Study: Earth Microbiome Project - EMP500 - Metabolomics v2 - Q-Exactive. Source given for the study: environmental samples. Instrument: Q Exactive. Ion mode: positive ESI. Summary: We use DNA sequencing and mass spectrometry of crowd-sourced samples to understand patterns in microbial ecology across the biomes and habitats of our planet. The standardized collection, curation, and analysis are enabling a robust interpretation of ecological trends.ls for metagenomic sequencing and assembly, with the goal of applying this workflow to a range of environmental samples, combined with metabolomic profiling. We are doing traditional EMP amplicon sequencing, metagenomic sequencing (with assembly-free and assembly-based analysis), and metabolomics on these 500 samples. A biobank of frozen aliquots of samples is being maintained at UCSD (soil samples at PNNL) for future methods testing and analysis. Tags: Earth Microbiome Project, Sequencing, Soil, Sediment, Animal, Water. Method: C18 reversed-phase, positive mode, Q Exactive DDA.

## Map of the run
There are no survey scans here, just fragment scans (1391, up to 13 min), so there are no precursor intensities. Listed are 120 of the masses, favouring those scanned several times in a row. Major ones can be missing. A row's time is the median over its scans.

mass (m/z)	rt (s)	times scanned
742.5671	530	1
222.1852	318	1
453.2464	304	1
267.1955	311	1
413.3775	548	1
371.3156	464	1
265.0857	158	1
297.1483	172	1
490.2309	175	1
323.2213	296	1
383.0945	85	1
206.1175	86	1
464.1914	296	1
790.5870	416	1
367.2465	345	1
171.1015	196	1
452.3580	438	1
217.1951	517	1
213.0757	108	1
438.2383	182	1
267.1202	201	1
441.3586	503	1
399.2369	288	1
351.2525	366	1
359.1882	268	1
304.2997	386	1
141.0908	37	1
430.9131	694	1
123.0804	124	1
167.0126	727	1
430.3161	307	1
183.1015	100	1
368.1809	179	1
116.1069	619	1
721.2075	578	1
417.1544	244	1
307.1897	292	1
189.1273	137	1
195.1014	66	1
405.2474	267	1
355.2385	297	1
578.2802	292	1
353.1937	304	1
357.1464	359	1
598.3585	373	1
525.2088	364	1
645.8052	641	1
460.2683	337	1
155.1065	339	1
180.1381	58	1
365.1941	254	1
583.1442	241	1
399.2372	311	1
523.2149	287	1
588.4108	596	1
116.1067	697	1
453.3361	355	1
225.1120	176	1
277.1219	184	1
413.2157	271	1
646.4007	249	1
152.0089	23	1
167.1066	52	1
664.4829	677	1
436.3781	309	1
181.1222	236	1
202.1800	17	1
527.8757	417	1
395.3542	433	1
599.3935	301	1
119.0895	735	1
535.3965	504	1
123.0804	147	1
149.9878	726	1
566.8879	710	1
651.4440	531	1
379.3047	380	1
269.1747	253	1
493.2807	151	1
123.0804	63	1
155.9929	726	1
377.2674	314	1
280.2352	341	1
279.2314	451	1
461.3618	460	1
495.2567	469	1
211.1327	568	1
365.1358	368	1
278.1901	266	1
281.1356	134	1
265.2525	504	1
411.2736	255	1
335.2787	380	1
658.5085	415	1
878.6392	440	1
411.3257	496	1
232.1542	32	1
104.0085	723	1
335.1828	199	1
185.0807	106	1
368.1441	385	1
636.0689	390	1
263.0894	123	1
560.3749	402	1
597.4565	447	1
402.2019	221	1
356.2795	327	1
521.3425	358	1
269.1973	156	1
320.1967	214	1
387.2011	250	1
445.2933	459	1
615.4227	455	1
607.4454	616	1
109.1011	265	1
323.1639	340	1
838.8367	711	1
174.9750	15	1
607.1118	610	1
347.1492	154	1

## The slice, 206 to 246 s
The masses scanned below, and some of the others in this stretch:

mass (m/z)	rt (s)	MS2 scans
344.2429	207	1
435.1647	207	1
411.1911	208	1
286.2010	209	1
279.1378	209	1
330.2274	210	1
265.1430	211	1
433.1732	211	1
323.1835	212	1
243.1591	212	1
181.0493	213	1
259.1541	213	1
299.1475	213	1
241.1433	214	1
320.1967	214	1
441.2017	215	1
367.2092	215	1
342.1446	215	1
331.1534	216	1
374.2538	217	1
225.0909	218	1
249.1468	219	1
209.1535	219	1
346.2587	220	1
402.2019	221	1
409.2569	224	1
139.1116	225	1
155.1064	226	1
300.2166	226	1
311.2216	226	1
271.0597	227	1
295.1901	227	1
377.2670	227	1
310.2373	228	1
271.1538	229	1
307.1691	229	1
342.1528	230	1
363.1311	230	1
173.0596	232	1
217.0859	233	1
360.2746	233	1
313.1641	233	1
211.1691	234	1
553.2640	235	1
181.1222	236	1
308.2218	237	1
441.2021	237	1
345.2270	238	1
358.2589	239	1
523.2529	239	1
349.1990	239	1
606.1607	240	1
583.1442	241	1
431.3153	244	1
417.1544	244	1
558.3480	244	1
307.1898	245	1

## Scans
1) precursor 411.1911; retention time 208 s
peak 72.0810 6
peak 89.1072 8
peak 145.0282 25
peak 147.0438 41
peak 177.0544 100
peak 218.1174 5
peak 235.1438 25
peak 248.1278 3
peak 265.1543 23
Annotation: Likely COc1cc(C=CC(=O)NCCCCNC(=O)C=Cc2ccc(O)cc2)ccc1O (C23H26N2O5, [M+H]+).
Candidates for C23H26N2O5 [M+H]+, with the chance of each:
  COc1cc(C=CC(=O)NCCCCNC(=O)C=Cc2ccc(O)cc2)ccc1O (0.73)
  Coumaroyl feruloylputrescine, COc1cc(C=CC(=O)N(CCCCN)C(=O)C=Cc2ccc(O)cc2)ccc1O (0.04)
  none of these (0.23)
Peak assignments:
  72.0810: C4H10N+
  89.1072: C4H13N2+
  145.0282: C9H5O2+
  147.0438: C9H7O2+ coumaroyl acylium
  177.0544: C10H9O3+ feruloyl acylium
  218.1174: C13H16NO2+ loss of C10H11NO3
  235.1438: C13H19N2O2+ loss of C10H8O3
  265.1543: C14H21N2O3+ loss of C9H6O2

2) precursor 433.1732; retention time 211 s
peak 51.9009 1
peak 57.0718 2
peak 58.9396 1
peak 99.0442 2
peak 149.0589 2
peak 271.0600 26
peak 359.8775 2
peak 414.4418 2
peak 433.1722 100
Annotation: Comes out with scan 1, and the two masses fit one molecule, C23H26N2O5, as [M+H]+ there and [M+Na]+ here. So this ion is probably C23H26N2NaO5+.
Peak assignments:
  99.0442: C5H7O2+
  149.0589: C9H9O2+
  271.0600: C15H11O5+ loss of C8H15N2Na
  433.1722: C23H26N2NaO5+ (precursor)

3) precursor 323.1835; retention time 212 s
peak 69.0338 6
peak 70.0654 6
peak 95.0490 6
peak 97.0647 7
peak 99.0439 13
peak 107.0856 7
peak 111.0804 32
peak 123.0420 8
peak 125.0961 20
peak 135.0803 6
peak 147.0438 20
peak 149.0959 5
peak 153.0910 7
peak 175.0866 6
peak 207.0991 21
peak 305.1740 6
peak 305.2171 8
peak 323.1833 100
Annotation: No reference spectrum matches. No formula scored well. Losses from the precursor: H2O to 305.1740. Low-mass fragments fit 153.0910 C9H13O2+, 149.0959 C10H13O+, 135.0803 C9H11O+, 125.0961 C8H13O+, 111.0804 C7H11O+, 107.0856 C8H11+, 99.0439 C5H7O2+, 97.0647 C6H9O+, 95.0490 C6H7O+, 70.0654 C4H8N+, 69.0338 C4H5O+.

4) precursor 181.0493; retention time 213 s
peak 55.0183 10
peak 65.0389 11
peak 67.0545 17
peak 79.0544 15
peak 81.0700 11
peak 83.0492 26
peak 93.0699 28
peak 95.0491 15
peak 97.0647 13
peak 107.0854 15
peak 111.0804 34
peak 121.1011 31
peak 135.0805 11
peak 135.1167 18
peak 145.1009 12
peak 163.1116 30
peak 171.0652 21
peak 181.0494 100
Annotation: Ion formula C9H9O4+; adduct and structure open. May be an in-source fragment.

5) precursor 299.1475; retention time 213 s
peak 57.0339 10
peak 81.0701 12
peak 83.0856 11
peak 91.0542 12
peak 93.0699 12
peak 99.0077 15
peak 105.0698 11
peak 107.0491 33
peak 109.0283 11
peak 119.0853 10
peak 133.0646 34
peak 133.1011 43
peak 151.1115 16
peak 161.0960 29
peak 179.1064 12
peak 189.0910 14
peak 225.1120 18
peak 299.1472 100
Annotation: Likely formula C15H22O6 ([M+H]+, ion C15H23O6+).
Peak assignments:
  57.0339: C3H5O+
  81.0701: C6H9+
  83.0856: C6H11+
  91.0542: C7H7+
  93.0699: C7H9+
  99.0077: C4H3O3+
  105.0698: C8H9+ loss of C7H14O6
  107.0491: C7H7O+ loss of C8H16O5
  109.0283: C6H5O2+ loss of C9H18O4
  119.0853: C9H11+ loss of C6H12O6
  133.0646: C9H9O+ loss of C6H14O5
  133.1011: C10H13+ loss of C5H10O6
  151.1115: C10H15O+ loss of C5H8O5
  161.0960: C11H13O+ loss of C4H10O5
  179.1064: C11H15O2+ loss of C4H8O4
  189.0910: C12H13O2+
  225.1120: C12H17O4+ loss of C3H6O2
  299.1472: C15H23O6+ (precursor)

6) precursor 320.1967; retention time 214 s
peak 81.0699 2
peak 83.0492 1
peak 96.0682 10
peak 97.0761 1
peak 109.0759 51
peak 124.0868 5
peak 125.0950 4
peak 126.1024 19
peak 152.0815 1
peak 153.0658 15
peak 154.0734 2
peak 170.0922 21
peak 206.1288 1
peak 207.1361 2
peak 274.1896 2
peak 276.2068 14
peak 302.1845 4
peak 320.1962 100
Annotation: Likely formula C17H25N3O3 ([M+H]+, ion C17H26N3O3+). Likely class: Carboxylic acids and derivatives.
Peak assignments:
  109.0759: C6H9N2+
  124.0868: C6H10N3+ loss of C11H16O3
  126.1024: C6H12N3+ loss of C11H14O3
  153.0658: C7H9N2O2+ loss of C10H17NO
  170.0922: C7H12N3O2+ loss of C10H14O
  276.2068: C16H26N3O+ loss of CO2
  320.1962: C17H26N3O3+ (precursor)

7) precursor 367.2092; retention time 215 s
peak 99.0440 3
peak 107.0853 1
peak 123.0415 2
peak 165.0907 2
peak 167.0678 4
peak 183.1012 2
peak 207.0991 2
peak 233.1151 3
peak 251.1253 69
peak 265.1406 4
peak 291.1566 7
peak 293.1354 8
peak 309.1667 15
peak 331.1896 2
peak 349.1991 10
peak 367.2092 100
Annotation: Likely formula C18H32O6 ([M+Na]+, ion C18H32NaO6+).
Peak assignments:
  99.0440: C5H7O2+
  167.0678: C7H12NaO3+
  233.1151: C12H18NaO3+ loss of C6H14O3
  251.1253: C12H20NaO4+ loss of C6H12O2
  265.1406: C13H22NaO4+ loss of C5H10O2
  291.1566: C15H24NaO4+ loss of C3H8O2
  293.1354: C14H22NaO5+ loss of C4H10O
  309.1667: C15H26NaO5+ loss of C3H6O
  349.1991: C18H30NaO5+ loss of H2O
  367.2092: C18H32NaO6+ (precursor)

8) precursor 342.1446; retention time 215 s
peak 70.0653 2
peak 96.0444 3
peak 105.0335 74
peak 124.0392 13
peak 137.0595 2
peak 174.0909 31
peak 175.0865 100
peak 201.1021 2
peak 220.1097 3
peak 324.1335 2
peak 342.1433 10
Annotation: Tentative composition C18H20N3O4+.
Peak assignments:
  105.0335: C7H5O+
  124.0392: C6H6NO2+
  174.0909: C11H12NO+ loss of C7H8N2O3
  175.0865: C10H11N2O+ loss of C8H9NO3
  342.1433: C18H20N3O4+ (precursor)

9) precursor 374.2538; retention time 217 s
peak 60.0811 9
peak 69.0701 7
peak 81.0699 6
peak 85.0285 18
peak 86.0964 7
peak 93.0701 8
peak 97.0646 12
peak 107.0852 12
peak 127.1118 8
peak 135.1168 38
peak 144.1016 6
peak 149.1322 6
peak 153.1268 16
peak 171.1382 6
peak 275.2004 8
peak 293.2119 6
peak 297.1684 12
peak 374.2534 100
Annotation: Lipid: CAR 12:1;O2 (C19H35NO6, [M+H]+). The places of the oxygens and of any double bond are not determined.
Peak assignments:
  60.0811: C3H10N+
  69.0701: C5H9+
  81.0699: C6H9+
  85.0285: C4H5O2+
  86.0964: C5H12N+
  93.0701: C7H9+
  97.0646: C6H9O+
  107.0852: C8H11+
  127.1118: C8H15O+
  135.1168: C10H15+
  144.1016: C7H14NO2+
  149.1322: C11H17+
  153.1268: C10H17O+
  171.1382: C10H19O2+
  275.2004: C18H27O2+
  374.2534: C19H36NO6+ (precursor)

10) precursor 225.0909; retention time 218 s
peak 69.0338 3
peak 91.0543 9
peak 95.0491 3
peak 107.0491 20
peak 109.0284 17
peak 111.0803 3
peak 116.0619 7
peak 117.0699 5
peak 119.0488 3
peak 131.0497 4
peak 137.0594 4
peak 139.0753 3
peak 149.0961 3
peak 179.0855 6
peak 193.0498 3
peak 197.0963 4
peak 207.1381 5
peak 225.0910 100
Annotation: Ion formula C15H13O2+; adduct and structure open.
Peak assignments:
  69.0338: C4H5O+ loss of C11H8O
  91.0543: C7H7+ loss of C8H6O2
  95.0491: C6H7O+ loss of C9H6O
  107.0491: C7H7O+ loss of C8H6O
  109.0284: C6H5O2+ loss of C9H8
  116.0619: C9H8+•
  117.0699: C9H9+ loss of C6H4O2
  119.0488: C8H7O+ loss of C7H6O
  131.0497: C9H7O+ loss of C6H6O
  137.0594: C8H9O2+ loss of C7H4
  179.0855: C14H11+ loss of CH2O2
  197.0963: C14H13O+ loss of CO
  225.0910: C15H13O2+ (precursor)

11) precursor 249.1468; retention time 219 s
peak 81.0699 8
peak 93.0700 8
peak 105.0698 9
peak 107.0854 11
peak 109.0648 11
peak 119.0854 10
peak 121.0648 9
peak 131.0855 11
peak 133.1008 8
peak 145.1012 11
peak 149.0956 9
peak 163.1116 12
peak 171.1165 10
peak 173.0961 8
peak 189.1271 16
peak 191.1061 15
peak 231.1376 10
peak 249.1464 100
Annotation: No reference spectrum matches. No formula scored well. Low-mass fragments fit 171.1165 C13H15+, 163.1116 C11H15O+, 149.0956 C10H13O+, 145.1012 C11H13+, 133.1008 C10H13+, 131.0855 C10H11+, 121.0648 C8H9O+, 119.0854 C9H11+, 109.0648 C7H9O+, 107.0854 C8H11+, 105.0698 C8H9+, 93.0700 C7H9+, 81.0699 C6H9+.

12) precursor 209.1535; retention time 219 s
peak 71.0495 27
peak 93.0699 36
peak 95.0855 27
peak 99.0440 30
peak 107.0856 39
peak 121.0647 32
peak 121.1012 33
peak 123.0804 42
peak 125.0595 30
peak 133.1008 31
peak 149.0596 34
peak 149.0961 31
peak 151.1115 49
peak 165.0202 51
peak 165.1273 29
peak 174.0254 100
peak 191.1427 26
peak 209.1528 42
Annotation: Likely formula C13H20O2 ([M+H]+, ion C13H21O2+).
Peak assignments:
  71.0495: C4H7O+ loss of C9H14O
  93.0699: C7H9+ loss of C6H12O2
  95.0855: C7H11+ loss of C6H10O2
  99.0440: C5H7O2+ loss of C8H14
  107.0856: C8H11+ loss of C5H10O2
  121.0647: C8H9O+ loss of C5H12O
  121.1012: C9H13+ loss of C4H8O2
  123.0804: C8H11O+ loss of C5H10O
  125.0595: C7H9O2+ loss of C6H12
  133.1008: C10H13+ loss of C3H8O2
  149.0961: C10H13O+ loss of C3H8O
  151.1115: C10H15O+ loss of C3H6O
  165.1273: C11H17O+ loss of C2H4O
  191.1427: C13H19O+ loss of H2O
  209.1528: C13H21O2+ (precursor)

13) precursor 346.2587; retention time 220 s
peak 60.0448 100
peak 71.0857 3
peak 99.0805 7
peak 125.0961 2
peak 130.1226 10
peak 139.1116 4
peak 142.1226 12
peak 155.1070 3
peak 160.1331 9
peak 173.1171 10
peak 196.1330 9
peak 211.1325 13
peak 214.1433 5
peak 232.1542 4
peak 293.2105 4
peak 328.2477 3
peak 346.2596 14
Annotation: Likely formula C18H35NO5 ([M+H]+, ion C18H36NO5+). This scan alone may not settle the call.
Peak assignments:
  60.0448: C2H6NO+
  99.0805: C6H11O+
  130.1226: C7H16NO+
  142.1226: C8H16NO+
  160.1331: C8H18NO2+ loss of C10H18O3
  173.1171: C9H17O3+ loss of C9H19NO2
  214.1433: C11H20NO3+ loss of C7H16O2
  232.1542: C11H22NO4+ loss of C7H14O
  293.2105: C18H29O3+ loss of 2 H2O + NH3
  346.2596: C18H36NO5+ (precursor)

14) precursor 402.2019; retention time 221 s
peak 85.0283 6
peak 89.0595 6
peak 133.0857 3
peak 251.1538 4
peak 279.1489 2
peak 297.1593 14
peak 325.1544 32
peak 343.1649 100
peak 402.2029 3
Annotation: Likely formula C21H27N3O5 ([M+H]+, ion C21H28N3O5+).
Peak assignments:
  85.0283: C4H5O2+
  297.1593: C18H21N2O2+ loss of C3H7NO3
  325.1544: C19H21N2O3+ loss of C2H7NO2
  343.1649: C19H23N2O4+ loss of C2H5NO
  402.2029: C21H28N3O5+ (precursor)

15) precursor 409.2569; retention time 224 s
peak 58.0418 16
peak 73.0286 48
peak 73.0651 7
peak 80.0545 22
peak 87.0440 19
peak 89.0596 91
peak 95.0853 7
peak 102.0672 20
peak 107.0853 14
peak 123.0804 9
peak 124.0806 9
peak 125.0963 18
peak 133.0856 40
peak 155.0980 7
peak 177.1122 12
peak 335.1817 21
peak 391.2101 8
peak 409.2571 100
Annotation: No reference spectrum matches. Formula candidates: C23H37O6+ 0.13. Low-mass fragments fit 133.0856 C6H13O3+, 125.0963 C8H13O+, 123.0804 C8H11O+, 107.0853 C8H11+, 95.0853 C7H11+, 89.0596 C4H9O2+, 87.0440 C4H7O2+, 73.0651 C4H9O+, 73.0286 C3H5O2+.

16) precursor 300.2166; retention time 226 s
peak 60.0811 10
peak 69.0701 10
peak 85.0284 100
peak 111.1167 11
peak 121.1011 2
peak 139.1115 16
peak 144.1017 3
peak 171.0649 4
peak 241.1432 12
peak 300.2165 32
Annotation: Fragments are those of a acylcarnitine. Mass fits CAR 9:1, C16H29NO4, as [M+H]+. The chain is known only by its carbons and double bonds.
Peak assignments:
  60.0811: C3H10N+
  69.0701: C5H9+
  85.0284: C4H5O2+
  111.1167: C8H15+ loss of C8H15NO4
  139.1115: C9H15O+ loss of C7H15NO3
  241.1432: C13H21O4+ loss of C3H9N
  300.2165: C16H30NO4+ (precursor)

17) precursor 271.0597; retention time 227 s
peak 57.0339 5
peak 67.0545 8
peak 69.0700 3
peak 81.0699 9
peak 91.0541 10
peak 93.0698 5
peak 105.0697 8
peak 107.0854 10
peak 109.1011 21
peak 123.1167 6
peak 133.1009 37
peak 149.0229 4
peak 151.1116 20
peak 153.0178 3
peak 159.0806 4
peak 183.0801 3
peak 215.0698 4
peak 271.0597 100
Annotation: Ion formula C15H11O5+; adduct and structure open. This scan alone may not settle the call.

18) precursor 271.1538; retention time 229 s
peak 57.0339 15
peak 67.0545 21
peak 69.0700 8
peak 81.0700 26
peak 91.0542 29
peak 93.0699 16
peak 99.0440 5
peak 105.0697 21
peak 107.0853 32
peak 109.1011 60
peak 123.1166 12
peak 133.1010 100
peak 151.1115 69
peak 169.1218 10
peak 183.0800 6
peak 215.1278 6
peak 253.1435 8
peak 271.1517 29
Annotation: Ion formula C14H23O5+; adduct and structure open.
Peak assignments:
  57.0339: C3H5O+
  67.0545: C5H7+
  69.0700: C5H9+
  81.0700: C6H9+ loss of C8H14O5
  91.0542: C7H7+ loss of C7H16O5
  93.0699: C7H9+ loss of C7H14O5
  99.0440: C5H7O2+ loss of C9H16O3
  105.0697: C8H9+ loss of C6H14O5
  107.0853: C8H11+ loss of C6H12O5
  109.1011: C8H13+ loss of C6H10O5
  123.1166: C9H15+ loss of C5H8O5
  133.1010: C10H13+ loss of C4H10O5
  151.1115: C10H15O+ loss of C4H8O4
  169.1218: C10H17O2+ loss of C4H6O3
  183.0800: C13H11O+
  215.1278: C11H19O4+ loss of C3H4O
  253.1435: C14H21O4+ loss of H2O
  271.1517: C14H23O5+ (precursor)

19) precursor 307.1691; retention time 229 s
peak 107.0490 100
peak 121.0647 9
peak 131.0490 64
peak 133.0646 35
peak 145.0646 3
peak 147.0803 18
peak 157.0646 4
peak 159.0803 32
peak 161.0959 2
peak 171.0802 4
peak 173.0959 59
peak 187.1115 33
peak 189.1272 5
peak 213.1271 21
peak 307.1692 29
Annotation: Ion formula C21H23O2+; adduct and structure open.
Peak assignments:
  107.0490: C7H7O+
  121.0647: C8H9O+ loss of C13H14O
  131.0490: C9H7O+ loss of C12H16O
  133.0646: C9H9O+ loss of C12H14O
  147.0803: C10H11O+ loss of C11H12O
  159.0803: C11H11O+ loss of C10H12O
  171.0802: C12H11O+ loss of C9H12O
  173.0959: C12H13O+ loss of C9H10O
  187.1115: C13H15O+ loss of C8H8O
  189.1272: C13H17O+ loss of C8H6O
  213.1271: C15H17O+ loss of C6H6O
  307.1692: C21H23O2+ (precursor)

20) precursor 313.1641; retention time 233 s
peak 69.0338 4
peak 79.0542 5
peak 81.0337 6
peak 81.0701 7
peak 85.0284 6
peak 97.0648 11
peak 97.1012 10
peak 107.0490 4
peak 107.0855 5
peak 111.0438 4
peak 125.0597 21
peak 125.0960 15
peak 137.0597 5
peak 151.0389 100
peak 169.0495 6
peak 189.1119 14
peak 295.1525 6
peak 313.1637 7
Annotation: Ion formula C16H25O6+; adduct and structure open.
Peak assignments:
  79.0542: C6H7+
  81.0337: C5H5O+
  81.0701: C6H9+
  85.0284: C4H5O2+
  97.0648: C6H9O+
  97.1012: C7H13+
  107.0490: C7H7O+
  107.0855: C8H11+
  125.0597: C7H9O2+ loss of C9H16O4
  125.0960: C8H13O+ loss of C8H12O5
  137.0597: C8H9O2+ loss of C8H16O4
  151.0389: C8H7O3+ loss of C8H18O3
  169.0495: C8H9O4+ loss of C8H16O2
  189.1119: C9H17O4+ loss of C7H8O2
  313.1637: C16H25O6+ (precursor)

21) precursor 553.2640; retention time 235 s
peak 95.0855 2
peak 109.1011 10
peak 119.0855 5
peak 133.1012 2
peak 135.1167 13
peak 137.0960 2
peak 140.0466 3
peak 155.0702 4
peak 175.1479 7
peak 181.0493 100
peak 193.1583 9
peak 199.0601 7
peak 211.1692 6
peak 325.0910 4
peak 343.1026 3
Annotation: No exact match. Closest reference: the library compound, CC1=C(CCC(C)OC2OC(COC(=O)c3cc(O)c(O)c(O)c3)C(O)C(O)C2O)C(C)(C)CC(=O)C1 ([M+H]+ 525.2330), shifted by +28.0313 (+C2H4). Likely C28H40O11, observed as [M+H]+.
Peak assignments:
  95.0855: C7H11+
  109.1011: C8H13+
  119.0855: C9H11+
  133.1012: C10H13+
  135.1167: C10H15+
  137.0960: C9H13O+
  155.0702: C8H11O3+
  175.1479: C13H19+
  181.0493: C9H9O4+
  193.1583: C13H21O+
  199.0601: C9H11O5+
  211.1692: C13H23O2+
  325.0910: C15H17O8+
  343.1026: C15H19O9+

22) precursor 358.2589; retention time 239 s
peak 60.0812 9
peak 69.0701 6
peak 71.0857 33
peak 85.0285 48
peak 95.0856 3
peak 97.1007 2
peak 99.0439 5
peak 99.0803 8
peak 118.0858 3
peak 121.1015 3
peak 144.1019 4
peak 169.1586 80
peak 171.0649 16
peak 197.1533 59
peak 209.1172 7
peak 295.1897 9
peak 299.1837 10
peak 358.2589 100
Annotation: acylcarnitine; CAR 12:1;O; C19H35NO5; [M+H]+.
Peak assignments:
  60.0812: C3H10N+
  69.0701: C5H9+
  71.0857: C5H11+
  85.0285: C4H5O2+
  99.0439: C5H7O2+
  99.0803: C6H11O+
  144.1019: C7H14NO2+
  169.1586: C11H21O+ loss of C8H15NO4
  171.0649: C8H11O4+ loss of C11H25NO
  197.1533: C12H21O2+ loss of C7H15NO3
  295.1897: C17H27O4+
  358.2589: C19H36NO5+ (precursor)

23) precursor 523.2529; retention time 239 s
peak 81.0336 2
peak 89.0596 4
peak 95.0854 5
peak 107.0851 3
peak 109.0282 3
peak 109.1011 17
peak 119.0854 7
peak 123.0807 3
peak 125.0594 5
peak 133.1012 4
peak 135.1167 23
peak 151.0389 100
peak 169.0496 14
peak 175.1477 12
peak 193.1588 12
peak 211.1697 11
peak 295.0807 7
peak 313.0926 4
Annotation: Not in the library, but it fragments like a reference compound (CC1=C(CCC(C)OC2OC(COC(=O)c3cc(O)c(O)c(O)c3)C(O)C(O)C2O)C(C)(C)CC(=O)C1) offset by -1.9793 = +CH2 -O. Formula C27H38O10, [M+H]+. The link is tentative.
Peak assignments:
  81.0336: C5H5O+
  95.0854: C7H11+
  107.0851: C8H11+
  109.0282: C6H5O2+
  109.1011: C8H13+
  119.0854: C9H11+
  123.0807: C8H11O+
  125.0594: C7H9O2+
  133.1012: C10H13+
  135.1167: C10H15+
  151.0389: C8H7O3+
  169.0496: C8H9O4+
  175.1477: C13H19+
  193.1588: C13H21O+
  211.1697: C13H23O2+
  295.0807: C14H15O7+
  313.0926: C14H17O8+

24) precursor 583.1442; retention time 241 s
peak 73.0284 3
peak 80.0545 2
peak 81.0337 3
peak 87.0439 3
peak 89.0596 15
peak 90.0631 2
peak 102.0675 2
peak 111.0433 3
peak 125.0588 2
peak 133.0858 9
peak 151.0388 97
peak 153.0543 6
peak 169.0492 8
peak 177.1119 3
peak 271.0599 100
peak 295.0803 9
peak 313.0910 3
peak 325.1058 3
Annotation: Ion formula C29H27O13+; adduct and structure open.
Peak assignments:
  89.0596: C4H9O2+
  133.0858: C6H13O3+
  151.0388: C8H7O3+
  153.0543: C8H9O3+
  169.0492: C8H9O4+
  271.0599: C15H11O5+
  295.0803: C14H15O7+

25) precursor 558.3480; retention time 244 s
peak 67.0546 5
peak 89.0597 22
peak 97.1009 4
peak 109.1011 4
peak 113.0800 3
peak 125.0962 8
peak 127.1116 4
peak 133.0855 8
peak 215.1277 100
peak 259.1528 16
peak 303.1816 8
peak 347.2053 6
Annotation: Likely formula C25H48O12 ([M+NH4]+, ion C25H52NO12+).
Candidates for C25H48O12 [M+NH4]+, with the chance of each:
  O=C(O)CCCCCCCC(=O)OCCOCCOCCOCCOCCOCCOCCOCCO (in silico) (0.13)
  O=C(CCCCCCCC(=O)OCCOCCOCCOCCO)OCCOCCOCCOCCO (in silico) (0.09)
  none of these (0.78)
Peak assignments:
  67.0546: C5H7+
  89.0597: C4H9O2+
  109.1011: C8H13+
  125.0962: C8H13O+
  133.0855: C6H13O3+
  215.1277: C11H19O4+
  259.1528: C13H23O5+

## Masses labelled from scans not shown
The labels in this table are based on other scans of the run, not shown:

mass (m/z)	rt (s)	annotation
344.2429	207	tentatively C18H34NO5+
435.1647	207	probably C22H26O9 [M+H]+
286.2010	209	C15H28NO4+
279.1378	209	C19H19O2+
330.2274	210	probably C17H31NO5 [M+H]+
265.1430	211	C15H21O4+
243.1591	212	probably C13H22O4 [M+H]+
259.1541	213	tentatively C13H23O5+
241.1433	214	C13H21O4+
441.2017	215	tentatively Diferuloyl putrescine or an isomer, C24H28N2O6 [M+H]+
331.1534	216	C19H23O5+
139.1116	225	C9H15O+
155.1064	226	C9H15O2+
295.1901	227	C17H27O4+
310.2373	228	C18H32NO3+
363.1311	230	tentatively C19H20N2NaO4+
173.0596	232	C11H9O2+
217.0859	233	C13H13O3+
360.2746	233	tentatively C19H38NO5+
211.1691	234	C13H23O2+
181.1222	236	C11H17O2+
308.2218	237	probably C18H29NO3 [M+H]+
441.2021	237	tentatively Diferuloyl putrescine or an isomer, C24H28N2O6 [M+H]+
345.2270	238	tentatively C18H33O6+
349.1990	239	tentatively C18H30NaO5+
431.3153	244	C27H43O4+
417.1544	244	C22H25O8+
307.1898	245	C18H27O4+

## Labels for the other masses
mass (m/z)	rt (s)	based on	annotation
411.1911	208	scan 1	likely COc1cc(C=CC(=O)NCCCCNC(=O)C=Cc2ccc(O)cc2)ccc1O, C23H26N2O5 [M+H]+
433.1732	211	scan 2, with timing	probably [M+Na]+ of the molecule that gives 411.1911 (C23H26N2O5)
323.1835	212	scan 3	unlabelled
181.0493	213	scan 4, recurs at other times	probably C9H9O4+ (perhaps background, or a peak's tail)
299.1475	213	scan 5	probably C15H22O6 [M+H]+
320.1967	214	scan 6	probably C17H25N3O3 [M+H]+
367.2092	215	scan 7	probably C18H32O6 [M+Na]+
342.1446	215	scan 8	tentatively C18H20N3O4+
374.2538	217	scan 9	CAR 12:1;O2, C19H35NO6 [M+H]+
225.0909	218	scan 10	C15H13O2+
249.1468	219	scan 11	unlabelled
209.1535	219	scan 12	probably C13H20O2 [M+H]+
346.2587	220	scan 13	probably C18H35NO5 [M+H]+
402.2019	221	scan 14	probably C21H27N3O5 [M+H]+
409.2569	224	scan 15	unlabelled
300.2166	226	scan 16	CAR 9:1, C16H29NO4 [M+H]+
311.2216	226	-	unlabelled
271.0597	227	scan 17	probably C15H11O5+
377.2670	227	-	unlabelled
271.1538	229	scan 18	C14H23O5+
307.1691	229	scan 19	C21H23O2+
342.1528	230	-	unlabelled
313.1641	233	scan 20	C16H25O6+
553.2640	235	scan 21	probably C28H40O11 [M+H]+
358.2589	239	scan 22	CAR 12:1;O, C19H35NO5 [M+H]+
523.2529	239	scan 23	probably C27H38O10 [M+H]+
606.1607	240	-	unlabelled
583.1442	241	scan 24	C29H27O13+
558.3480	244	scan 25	probably C25H48O12 [M+NH4]+

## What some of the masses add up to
- At 208 s, 2 masses probably come from one molecule, likely COc1cc(C=CC(=O)NCCCCNC(=O)C=Cc2ccc(O)cc2)ccc1O (C23H26N2O5): 411.1911 [M+H]+ and 433.1732 [M+Na]+.